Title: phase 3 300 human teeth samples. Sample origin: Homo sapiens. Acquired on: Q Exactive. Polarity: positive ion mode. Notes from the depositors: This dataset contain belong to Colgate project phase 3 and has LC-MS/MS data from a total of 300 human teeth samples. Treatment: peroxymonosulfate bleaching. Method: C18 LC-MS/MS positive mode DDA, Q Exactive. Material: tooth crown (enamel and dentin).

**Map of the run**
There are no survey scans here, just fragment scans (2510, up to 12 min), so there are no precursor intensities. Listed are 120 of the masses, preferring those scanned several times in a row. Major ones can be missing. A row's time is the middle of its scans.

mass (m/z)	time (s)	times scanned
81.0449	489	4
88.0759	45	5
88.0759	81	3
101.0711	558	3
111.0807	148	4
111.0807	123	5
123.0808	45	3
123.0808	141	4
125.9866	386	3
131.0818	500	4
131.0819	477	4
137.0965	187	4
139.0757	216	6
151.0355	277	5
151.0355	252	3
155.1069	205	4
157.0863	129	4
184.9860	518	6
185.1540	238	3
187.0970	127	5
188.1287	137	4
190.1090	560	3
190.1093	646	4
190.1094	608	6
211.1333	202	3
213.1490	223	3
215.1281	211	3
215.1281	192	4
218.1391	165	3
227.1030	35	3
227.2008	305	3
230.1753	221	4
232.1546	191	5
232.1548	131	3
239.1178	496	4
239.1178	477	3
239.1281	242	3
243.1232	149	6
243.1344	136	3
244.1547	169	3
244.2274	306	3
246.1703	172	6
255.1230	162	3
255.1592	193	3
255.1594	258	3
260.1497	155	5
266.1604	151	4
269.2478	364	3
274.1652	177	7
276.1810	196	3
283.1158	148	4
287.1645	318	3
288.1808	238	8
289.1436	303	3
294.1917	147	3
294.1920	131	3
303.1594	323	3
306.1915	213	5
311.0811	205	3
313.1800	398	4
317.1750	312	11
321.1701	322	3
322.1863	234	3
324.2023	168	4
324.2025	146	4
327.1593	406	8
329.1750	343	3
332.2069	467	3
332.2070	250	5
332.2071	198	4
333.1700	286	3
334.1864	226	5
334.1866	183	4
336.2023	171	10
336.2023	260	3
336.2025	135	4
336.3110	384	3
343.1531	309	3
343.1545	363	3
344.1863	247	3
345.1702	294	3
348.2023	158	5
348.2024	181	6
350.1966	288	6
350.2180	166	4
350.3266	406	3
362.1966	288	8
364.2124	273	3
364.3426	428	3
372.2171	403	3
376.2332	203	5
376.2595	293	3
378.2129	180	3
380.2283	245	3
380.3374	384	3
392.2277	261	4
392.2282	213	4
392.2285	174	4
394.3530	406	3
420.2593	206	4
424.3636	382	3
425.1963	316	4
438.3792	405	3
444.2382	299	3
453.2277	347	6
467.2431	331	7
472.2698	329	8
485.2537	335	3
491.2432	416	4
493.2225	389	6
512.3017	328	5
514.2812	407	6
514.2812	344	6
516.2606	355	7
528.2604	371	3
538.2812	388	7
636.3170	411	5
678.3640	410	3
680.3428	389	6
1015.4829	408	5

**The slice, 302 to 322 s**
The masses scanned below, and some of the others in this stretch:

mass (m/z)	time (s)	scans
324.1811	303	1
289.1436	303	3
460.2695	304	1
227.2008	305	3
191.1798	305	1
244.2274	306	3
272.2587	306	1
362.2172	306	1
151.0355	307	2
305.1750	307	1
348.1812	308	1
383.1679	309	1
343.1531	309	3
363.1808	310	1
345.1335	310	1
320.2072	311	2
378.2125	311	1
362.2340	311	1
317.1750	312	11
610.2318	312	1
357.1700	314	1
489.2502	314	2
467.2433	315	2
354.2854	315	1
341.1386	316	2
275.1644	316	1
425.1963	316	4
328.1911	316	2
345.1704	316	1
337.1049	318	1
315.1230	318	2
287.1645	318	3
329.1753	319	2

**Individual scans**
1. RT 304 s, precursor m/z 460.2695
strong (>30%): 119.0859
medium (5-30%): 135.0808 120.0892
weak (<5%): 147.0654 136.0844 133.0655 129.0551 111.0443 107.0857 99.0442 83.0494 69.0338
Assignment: Small ions: 135.0808 C9H11O+, 119.0859 C9H11+. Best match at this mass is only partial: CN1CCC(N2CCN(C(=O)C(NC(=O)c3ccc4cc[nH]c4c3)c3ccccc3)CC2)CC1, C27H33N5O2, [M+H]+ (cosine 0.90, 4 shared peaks).

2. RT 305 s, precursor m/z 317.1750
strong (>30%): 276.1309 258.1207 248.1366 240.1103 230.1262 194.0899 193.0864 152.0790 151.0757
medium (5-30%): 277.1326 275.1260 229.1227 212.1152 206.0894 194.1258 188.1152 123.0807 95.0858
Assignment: Ion formula C19H25O4+; adduct and structure open. This scan alone may not settle the call. Much of the strong signal is not assigned to this ion.

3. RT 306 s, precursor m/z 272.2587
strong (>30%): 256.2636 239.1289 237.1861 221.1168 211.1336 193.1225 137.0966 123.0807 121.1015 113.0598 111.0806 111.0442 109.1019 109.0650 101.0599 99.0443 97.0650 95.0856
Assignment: Ion formula C16H34NO2+; adduct and structure open. This scan alone may not settle the call. Confidence 0.98.
Assigned peaks: m/z 95.0856 C7H11+; m/z 97.0650 C6H9O+; m/z 99.0443 C5H7O2+; m/z 101.0599 C5H9O2+ (C11H25N lost); m/z 109.0650 C7H9O+; m/z 109.1019 C8H13+; m/z 111.0806 C7H11O+; m/z 113.0598 C6H9O2+; m/z 121.1015 C9H13+; m/z 137.0966 C9H13O+

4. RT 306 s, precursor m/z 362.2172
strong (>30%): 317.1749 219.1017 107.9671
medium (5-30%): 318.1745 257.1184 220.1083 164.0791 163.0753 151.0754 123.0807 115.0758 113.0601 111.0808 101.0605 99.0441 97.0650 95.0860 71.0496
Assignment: Ion formula probably C17H32NO7+. This scan alone may not settle the call. Much of the strong signal is not assigned to this ion.

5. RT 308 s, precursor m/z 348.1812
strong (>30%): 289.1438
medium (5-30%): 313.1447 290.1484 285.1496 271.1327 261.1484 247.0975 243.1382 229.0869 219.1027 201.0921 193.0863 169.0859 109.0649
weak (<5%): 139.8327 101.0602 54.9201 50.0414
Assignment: Ion formula C19H26NO5+; adduct and structure open. Confidence 0.95.
Assigned peaks: m/z 109.0649 C7H9O+; m/z 169.0859 C9H13O3+ (C10H13NO2 lost); m/z 193.0863 C11H13O3+ (C8H13NO2 lost); m/z 201.0921 C13H13O2+ (C6H13NO3 lost); m/z 219.1027 C13H15O3+ (C6H11NO2 lost); m/z 229.0869 C14H13O3+ (C5H13NO2 lost); m/z 243.1382 C16H19O2+ (C3H7NO3 lost); m/z 247.0975 C14H15O4+ (C5H11NO lost); m/z 261.1484 C16H21O3+ (C3H5NO2 lost); m/z 271.1327 C17H19O3+ (C2H7NO2 lost); m/z 285.1496 C18H21O3+ (CH5NO2 lost); m/z 289.1438 C17H21O4+ (C2H5NO lost); m/z 313.1447 C19H21O4+ (H2O + NH3 lost)

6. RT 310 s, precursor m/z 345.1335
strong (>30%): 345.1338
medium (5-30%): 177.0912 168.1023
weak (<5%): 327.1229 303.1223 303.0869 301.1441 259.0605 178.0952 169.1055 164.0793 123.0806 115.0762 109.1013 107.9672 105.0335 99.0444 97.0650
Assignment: Likely formula C19H20O6 ([M+H]+, ion C19H21O6+). This scan alone may not settle the call. Confidence 0.82.
Assigned peaks: m/z 97.0650 C6H9O+; m/z 99.0444 C5H7O2+; m/z 105.0335 C7H5O+; m/z 109.1013 C8H13+; m/z 115.0762 C6H11O2+; m/z 177.0912 C11H13O2+ (C8H8O4 lost); m/z 259.0605 C14H11O5+ (C5H10O lost); m/z 301.1441 C18H21O4+ (CO2 lost); m/z 303.0869 C16H15O6+ (C3H6 lost); m/z 327.1229 C19H19O5+ (H2O lost); m/z 345.1338 C19H21O6+ (precursor)

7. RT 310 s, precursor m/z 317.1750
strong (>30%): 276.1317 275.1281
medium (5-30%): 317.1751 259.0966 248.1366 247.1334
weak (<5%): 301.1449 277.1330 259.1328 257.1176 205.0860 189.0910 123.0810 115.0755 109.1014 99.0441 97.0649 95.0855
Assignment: Likely formula C19H24O4 ([M+H]+, ion C19H25O4+). Confidence 0.80.
Assigned peaks: m/z 247.1334 C15H19O3+ (C4H6O lost); m/z 259.0966 C15H15O4+ (C4H10 lost); m/z 275.1281 C16H19O4+ (C3H6 lost); m/z 317.1751 C19H25O4+ (precursor)

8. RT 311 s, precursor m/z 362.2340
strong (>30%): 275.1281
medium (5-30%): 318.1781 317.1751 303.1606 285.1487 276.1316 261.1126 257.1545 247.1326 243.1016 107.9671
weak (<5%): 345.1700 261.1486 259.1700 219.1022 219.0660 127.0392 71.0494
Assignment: Ranked ion formulas (unconfirmed): C21H32NO4+, score 0.41.

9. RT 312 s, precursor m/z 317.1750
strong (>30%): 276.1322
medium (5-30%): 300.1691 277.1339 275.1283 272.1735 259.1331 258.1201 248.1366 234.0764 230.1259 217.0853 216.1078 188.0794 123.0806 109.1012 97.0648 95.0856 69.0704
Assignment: Ion formula C19H25O4+; adduct and structure open. This scan alone may not settle the call. Much of the strong signal is not assigned to this ion.

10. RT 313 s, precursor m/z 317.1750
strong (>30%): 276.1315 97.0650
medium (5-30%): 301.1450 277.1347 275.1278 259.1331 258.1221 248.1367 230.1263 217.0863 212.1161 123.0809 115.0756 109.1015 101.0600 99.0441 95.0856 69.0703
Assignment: Likely formula C19H24O4 ([M+H]+, ion C19H25O4+). This scan alone may not settle the call. Confidence 0.91.
Assigned peaks: m/z 69.0703 C5H9+; m/z 95.0856 C7H11+; m/z 97.0650 C6H9O+; m/z 99.0441 C5H7O2+; m/z 101.0600 C5H9O2+; m/z 109.1015 C8H13+; m/z 115.0756 C6H11O2+; m/z 217.0863 C13H13O3+ (C6H12O lost); m/z 259.1331 C16H19O3+ (C3H6O lost); m/z 275.1278 C16H19O4+ (C3H6 lost); m/z 301.1450 C18H21O4+ (CH4 lost)

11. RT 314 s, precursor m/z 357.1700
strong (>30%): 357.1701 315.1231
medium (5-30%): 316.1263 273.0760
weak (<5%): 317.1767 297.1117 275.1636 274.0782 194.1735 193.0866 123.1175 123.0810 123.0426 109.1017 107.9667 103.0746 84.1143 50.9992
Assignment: Ion formula probably C21H25O5+. Confidence 0.74.
Assigned peaks: m/z 273.0760 C15H13O5+ (C6H12 lost); m/z 315.1231 C18H19O5+ (C3H6 lost); m/z 357.1701 C21H25O5+ (precursor)

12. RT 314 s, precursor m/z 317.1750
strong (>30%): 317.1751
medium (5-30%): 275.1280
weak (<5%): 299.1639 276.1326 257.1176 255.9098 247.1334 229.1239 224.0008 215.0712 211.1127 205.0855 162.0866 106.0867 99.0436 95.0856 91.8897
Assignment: Likely formula C19H24O4 ([M+H]+, ion C19H25O4+). Confidence 0.91.
Assigned peaks: m/z 95.0856 C7H11+; m/z 99.0436 C5H7O2+; m/z 211.1127 C15H15O+ (C4H10O3 lost); m/z 215.0712 C13H11O3+ (C6H14O lost); m/z 229.1239 C15H17O2+ (C4H8O2 lost); m/z 247.1334 C15H19O3+ (C4H6O lost); m/z 257.1176 C16H17O3+ (C3H8O lost); m/z 275.1280 C16H19O4+ (C3H6 lost); m/z 299.1639 C19H23O3+ (H2O lost); m/z 317.1751 C19H25O4+ (precursor)

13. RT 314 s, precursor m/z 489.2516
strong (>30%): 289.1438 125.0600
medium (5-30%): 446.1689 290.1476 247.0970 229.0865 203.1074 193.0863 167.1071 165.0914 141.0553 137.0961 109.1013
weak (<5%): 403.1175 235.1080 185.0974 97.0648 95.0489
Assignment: Small ions: 141.0553 C7H9O3+, 137.0961 C9H13O+, 125.0600 C7H9O2+, 109.1013 C8H13+.

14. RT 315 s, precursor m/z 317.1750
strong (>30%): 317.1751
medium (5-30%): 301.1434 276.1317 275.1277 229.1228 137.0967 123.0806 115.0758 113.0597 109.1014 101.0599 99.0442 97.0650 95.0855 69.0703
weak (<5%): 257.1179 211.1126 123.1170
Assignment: Likely formula C19H24O4 ([M+H]+, ion C19H25O4+). Confidence 0.92.
Assigned peaks: m/z 69.0703 C5H9+; m/z 95.0855 C7H11+; m/z 97.0650 C6H9O+; m/z 99.0442 C5H7O2+; m/z 101.0599 C5H9O2+; m/z 109.1014 C8H13+; m/z 113.0597 C6H9O2+; m/z 115.0758 C6H11O2+; m/z 123.1170 C9H15+ (C10H10O4 lost); m/z 137.0967 C9H13O+ (C10H12O3 lost); m/z 211.1126 C15H15O+ (C4H10O3 lost); m/z 229.1228 C15H17O2+ (C4H8O2 lost); m/z 257.1179 C16H17O3+ (C3H8O lost); m/z 275.1277 C16H19O4+ (C3H6 lost); m/z 301.1434 C18H21O4+ (CH4 lost); m/z 317.1751 C19H25O4+ (precursor)

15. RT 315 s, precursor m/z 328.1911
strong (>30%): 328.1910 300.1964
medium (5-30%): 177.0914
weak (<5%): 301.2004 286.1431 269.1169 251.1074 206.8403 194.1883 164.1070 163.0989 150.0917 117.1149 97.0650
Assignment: Ion formula C20H26NO3+; adduct and structure open. Confidence 0.99.
Assigned peaks: m/z 97.0650 C6H9O+; m/z 150.0917 C9H12NO+ (C11H14O2 lost); m/z 164.1070 C10H14NO+ (C10H12O2 lost); m/z 177.0914 C11H13O2+ (C9H13NO lost); m/z 251.1074 C17H15O2+; m/z 300.1964 C19H26NO2+ (CO lost); m/z 328.1910 C20H26NO3+ (precursor)

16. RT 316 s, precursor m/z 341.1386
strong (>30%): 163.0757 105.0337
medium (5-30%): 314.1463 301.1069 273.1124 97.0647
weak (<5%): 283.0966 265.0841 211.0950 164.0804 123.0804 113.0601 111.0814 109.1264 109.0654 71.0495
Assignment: Ion formula C20H21O5+; adduct and structure open. Confidence 0.99. Class: Benzene and substituted derivatives.
Assigned peaks: m/z 97.0647 C6H9O+; m/z 105.0337 C7H5O+; m/z 109.0654 C7H9O+; m/z 163.0757 C10H11O2+ (C10H10O3 lost); m/z 273.1124 C16H17O4+ (C4H4O lost); m/z 283.0966 C17H15O4+ (C3H6O lost); m/z 301.1069 C17H17O5+ (C3H4 lost)

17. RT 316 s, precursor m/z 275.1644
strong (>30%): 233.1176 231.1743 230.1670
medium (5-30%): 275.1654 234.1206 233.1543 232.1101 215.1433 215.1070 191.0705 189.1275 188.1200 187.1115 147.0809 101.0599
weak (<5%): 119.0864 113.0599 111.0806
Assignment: Ion formula C17H23O3+; adduct and structure open. Confidence 0.93.
Assigned peaks: m/z 101.0599 C5H9O2+ (C12H14O lost); m/z 111.0806 C7H11O+ (C10H12O2 lost); m/z 113.0599 C6H9O2+ (C11H14O lost); m/z 119.0864 C9H11+ (C8H12O3 lost); m/z 147.0809 C10H11O+ (C7H12O2 lost); m/z 187.1115 C13H15O+ (C4H8O2 lost); m/z 189.1275 C13H17O+ (C4H6O2 lost); m/z 191.0705 C11H11O3+ (C6H12 lost); m/z 215.1070 C14H15O2+ (C3H8O lost); m/z 215.1433 C15H19O+ (C2H4O2 lost); m/z 230.1670 C16H22O+•; m/z 231.1743 C16H23O+ (CO2 lost); m/z 232.1101 C14H16O3+•; m/z 233.1176 C14H17O3+ (C3H6 lost); m/z 233.1543 C15H21O2+ (C2H2O lost); m/z 275.1654 C17H23O3+ (precursor)

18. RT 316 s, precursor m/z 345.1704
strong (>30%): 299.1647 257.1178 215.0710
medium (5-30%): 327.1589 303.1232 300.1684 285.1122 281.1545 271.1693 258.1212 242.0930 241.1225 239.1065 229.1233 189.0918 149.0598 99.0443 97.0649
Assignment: Ion formula C20H25O5+; adduct and structure open. Confidence 1.00.
Assigned peaks: m/z 97.0649 C6H9O+; m/z 99.0443 C5H7O2+; m/z 149.0598 C9H9O2+ (C11H16O3 lost); m/z 189.0918 C12H13O2+ (C8H12O3 lost); m/z 215.0710 C13H11O3+ (C7H14O2 lost); m/z 229.1233 C15H17O2+ (C5H8O3 lost); m/z 239.1065 C16H15O2+ (C4H10O3 lost); m/z 241.1225 C16H17O2+ (C4H8O3 lost); m/z 257.1178 C16H17O3+ (C4H8O2 lost); m/z 271.1693 C18H23O2+ (C2H2O3 lost); m/z 281.1545 C19H21O2+ (CH2O2 + H2O lost); m/z 285.1122 C17H17O4+ (C3H8O lost); m/z 299.1647 C19H23O3+ (CH2O2 lost); m/z 303.1232 C17H19O5+ (C3H6 lost); m/z 327.1589 C20H23O4+ (H2O lost)

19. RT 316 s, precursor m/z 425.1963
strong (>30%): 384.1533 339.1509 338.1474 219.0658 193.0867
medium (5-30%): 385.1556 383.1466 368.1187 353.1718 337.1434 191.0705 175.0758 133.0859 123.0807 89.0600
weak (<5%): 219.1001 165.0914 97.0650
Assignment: Small ions: 133.0859 C6H13O3+, 89.0600 C4H9O2+.

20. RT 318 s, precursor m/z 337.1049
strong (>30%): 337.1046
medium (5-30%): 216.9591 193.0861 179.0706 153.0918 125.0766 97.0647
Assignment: Ion formula probably C18H18NaO5+. This scan alone may not settle the call. Confidence 0.75.
Assigned peaks: m/z 97.0647 C6H9O+; m/z 153.0918 C9H13O2+ (C9H5NaO3 lost); m/z 179.0706 C10H11O3+ (C8H7NaO2 lost); m/z 193.0861 C11H13O3+ (C7H5NaO2 lost); m/z 337.1046 C18H18NaO5+ (precursor)

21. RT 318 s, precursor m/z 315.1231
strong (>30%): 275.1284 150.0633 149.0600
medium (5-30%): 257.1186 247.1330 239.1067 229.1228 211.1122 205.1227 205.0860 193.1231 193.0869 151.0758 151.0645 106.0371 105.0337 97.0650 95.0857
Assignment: Ion formula probably C18H19O5+. Confidence 0.57.
Assigned peaks: m/z 95.0857 C7H11+; m/z 97.0650 C6H9O+; m/z 105.0337 C7H5O+; m/z 149.0600 C9H9O2+ (C9H10O3 lost); m/z 151.0758 C9H11O2+ (C9H8O3 lost); m/z 193.0869 C11H13O3+ (C7H6O2 lost); m/z 205.0860 C12H13O3+ (C6H6O2 lost); m/z 211.1122 C15H15O+ (C3H4O4 lost); m/z 229.1228 C15H17O2+ (C3H2O3 lost); m/z 239.1067 C16H15O2+ (C2H4O3 lost); m/z 257.1186 C16H17O3+ (C2H2O2 lost)
Possible structures for C18H18O5 [M+H]+ (probability): Diethylene glycol dibenzoate, O=C(OCCOCCOC(=O)c1ccccc1)c1ccccc1 0.18; 3-(3,4-dimethoxyphenyl)-7-methoxy-2,3-dihydrochromen-4-one, COc1ccc2c(c1)OCC(c1ccc(OC)c(OC)c1)C2=O 0.03; none of these 0.79

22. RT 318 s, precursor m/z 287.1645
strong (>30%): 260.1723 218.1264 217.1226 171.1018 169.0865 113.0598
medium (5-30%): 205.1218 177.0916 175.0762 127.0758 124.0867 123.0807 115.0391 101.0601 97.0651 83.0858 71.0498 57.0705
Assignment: Ion formula C18H23O3+; adduct and structure open. This scan alone may not settle the call. Confidence 0.97.
Assigned peaks: m/z 57.0705 C4H9+; m/z 71.0498 C4H7O+; m/z 83.0858 C6H11+; m/z 97.0651 C6H9O+ (C12H14O2 lost); m/z 101.0601 C5H9O2+ (C13H14O lost); m/z 113.0598 C6H9O2+ (C12H14O lost); m/z 115.0391 C5H7O3+ (C13H16 lost); m/z 127.0758 C7H11O2+ (C11H12O lost); m/z 169.0865 C9H13O3+ (C9H10 lost); m/z 171.1018 C9H15O3+ (C9H8 lost); m/z 175.0762 C11H11O2+ (C7H12O lost); m/z 177.0916 C11H13O2+ (C7H10O lost); m/z 217.1226 C14H17O2+ (C4H6O lost)

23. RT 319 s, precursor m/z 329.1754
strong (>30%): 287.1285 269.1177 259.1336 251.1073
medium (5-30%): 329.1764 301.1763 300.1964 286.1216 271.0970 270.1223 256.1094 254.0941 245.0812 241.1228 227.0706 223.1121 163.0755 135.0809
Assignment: Ion formula C20H25O4+; adduct and structure open. Confidence 1.00.
Assigned peaks: m/z 135.0809 C9H11O+ (C11H14O3 lost); m/z 163.0755 C10H11O2+ (C10H14O2 lost); m/z 223.1121 C16H15O+ (C4H10O3 lost); m/z 227.0706 C14H11O3+ (C6H14O lost); m/z 241.1228 C16H17O2+ (C4H8O2 lost); m/z 245.0812 C14H13O4+ (C6H12 lost); m/z 251.1073 C17H15O2+; m/z 256.1094 C16H16O3+•; m/z 259.1336 C16H19O3+ (C4H6O lost); m/z 269.1177 C17H17O3+ (C3H8O lost); m/z 271.0970 C16H15O4+ (C4H10 lost); m/z 287.1285 C17H19O4+ (C3H6 lost); m/z 329.1764 C20H25O4+ (precursor)

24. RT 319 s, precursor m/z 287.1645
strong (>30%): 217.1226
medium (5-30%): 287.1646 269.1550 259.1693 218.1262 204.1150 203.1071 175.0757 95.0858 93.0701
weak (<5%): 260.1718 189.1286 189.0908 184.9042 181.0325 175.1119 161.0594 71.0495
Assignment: Ion formula C18H23O3+; adduct and structure open. Confidence 0.99.
Assigned peaks: m/z 93.0701 C7H9+ (C11H14O3 lost); m/z 95.0858 C7H11+ (C11H12O3 lost); m/z 161.0594 C10H9O2+ (C8H14O lost); m/z 175.0757 C11H11O2+ (C7H12O lost); m/z 175.1119 C12H15O+ (C6H8O2 lost); m/z 189.1286 C13H17O+ (C5H6O2 lost); m/z 203.1071 C13H15O2+ (C5H8O lost); m/z 217.1226 C14H17O2+ (C4H6O lost); m/z 259.1693 C17H23O2+ (CO lost); m/z 269.1550 C18H21O2+ (H2O lost); m/z 287.1646 C18H23O3+ (precursor)

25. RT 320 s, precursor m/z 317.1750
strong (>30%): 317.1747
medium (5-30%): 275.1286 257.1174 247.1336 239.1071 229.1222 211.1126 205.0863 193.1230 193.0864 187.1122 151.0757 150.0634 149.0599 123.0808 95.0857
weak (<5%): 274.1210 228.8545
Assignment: Likely formula C19H24O4 ([M+H]+, ion C19H25O4+). Confidence 0.96.
Assigned peaks: m/z 95.0857 C7H11+; m/z 149.0599 C9H9O2+ (C10H16O2 lost); m/z 151.0757 C9H11O2+ (C10H14O2 lost); m/z 187.1122 C13H15O+ (C6H10O3 lost); m/z 193.0864 C11H13O3+ (C8H12O lost); m/z 193.1230 C12H17O2+ (C7H8O2 lost); m/z 205.0863 C12H13O3+ (C7H12O lost); m/z 211.1126 C15H15O+ (C4H10O3 lost); m/z 229.1222 C15H17O2+ (C4H8O2 lost); m/z 239.1071 C16H15O2+; m/z 247.1336 C15H19O3+ (C4H6O lost); m/z 257.1174 C16H17O3+ (C3H8O lost); m/z 274.1210 C16H18O4+•; m/z 275.1286 C16H19O4+ (C3H6 lost); m/z 317.1747 C19H25O4+ (precursor)

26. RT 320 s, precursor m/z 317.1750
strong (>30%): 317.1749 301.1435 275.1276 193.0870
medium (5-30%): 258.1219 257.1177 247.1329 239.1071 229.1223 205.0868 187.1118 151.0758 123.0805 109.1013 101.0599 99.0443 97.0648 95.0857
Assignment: Likely formula C19H24O4 ([M+H]+, ion C19H25O4+). Confidence 0.94.
Assigned peaks: m/z 95.0857 C7H11+; m/z 97.0648 C6H9O+; m/z 99.0443 C5H7O2+; m/z 101.0599 C5H9O2+; m/z 109.1013 C8H13+; m/z 151.0758 C9H11O2+ (C10H14O2 lost); m/z 187.1118 C13H15O+ (C6H10O3 lost); m/z 193.0870 C11H13O3+ (C8H12O lost); m/z 205.0868 C12H13O3+ (C7H12O lost); m/z 229.1223 C15H17O2+ (C4H8O2 lost); m/z 239.1071 C16H15O2+; m/z 247.1329 C15H19O3+ (C4H6O lost); m/z 257.1177 C16H17O3+ (C3H8O lost); m/z 275.1276 C16H19O4+ (C3H6 lost); m/z 301.1435 C18H21O4+ (CH4 lost); m/z 317.1749 C19H25O4+ (precursor)

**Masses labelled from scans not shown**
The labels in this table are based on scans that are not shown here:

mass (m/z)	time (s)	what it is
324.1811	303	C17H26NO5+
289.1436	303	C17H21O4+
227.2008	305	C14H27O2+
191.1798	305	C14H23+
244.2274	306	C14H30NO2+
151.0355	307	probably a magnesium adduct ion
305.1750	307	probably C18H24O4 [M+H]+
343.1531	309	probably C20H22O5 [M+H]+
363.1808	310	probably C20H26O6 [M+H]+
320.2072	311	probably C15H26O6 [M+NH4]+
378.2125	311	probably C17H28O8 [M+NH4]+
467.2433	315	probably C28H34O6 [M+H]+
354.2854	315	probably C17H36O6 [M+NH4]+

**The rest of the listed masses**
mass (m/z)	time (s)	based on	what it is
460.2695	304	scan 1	not assigned
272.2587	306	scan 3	probably C16H34NO2+
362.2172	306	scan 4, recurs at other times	tentatively C17H32NO7+ (the spectrum may be mixed) (perhaps background, or a peak's tail)
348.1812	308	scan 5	C19H26NO5+
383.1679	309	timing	probably [M+Na]+ of the molecule that gives 378.2125 (C17H28O8)
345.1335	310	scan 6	probably C19H20O6 [M+H]+
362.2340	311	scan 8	not assigned
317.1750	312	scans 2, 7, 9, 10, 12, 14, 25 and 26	probably C19H24O4 [M+H]+
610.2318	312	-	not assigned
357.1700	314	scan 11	tentatively C21H25O5+
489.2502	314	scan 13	not assigned
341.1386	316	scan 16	C20H21O5+
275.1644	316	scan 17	C17H23O3+
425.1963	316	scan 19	not assigned
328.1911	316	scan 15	C20H26NO3+
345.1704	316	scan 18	C20H25O5+
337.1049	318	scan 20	tentatively C18H18NaO5+
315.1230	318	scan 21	tentatively C18H19O5+
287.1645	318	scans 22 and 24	probably C18H23O3+
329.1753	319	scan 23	C20H25O4+

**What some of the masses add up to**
- At 311 s, 2 masses probably come from one molecule, C17H28O8: 378.2125 [M+NH4]+ and 383.1679 [M+Na]+.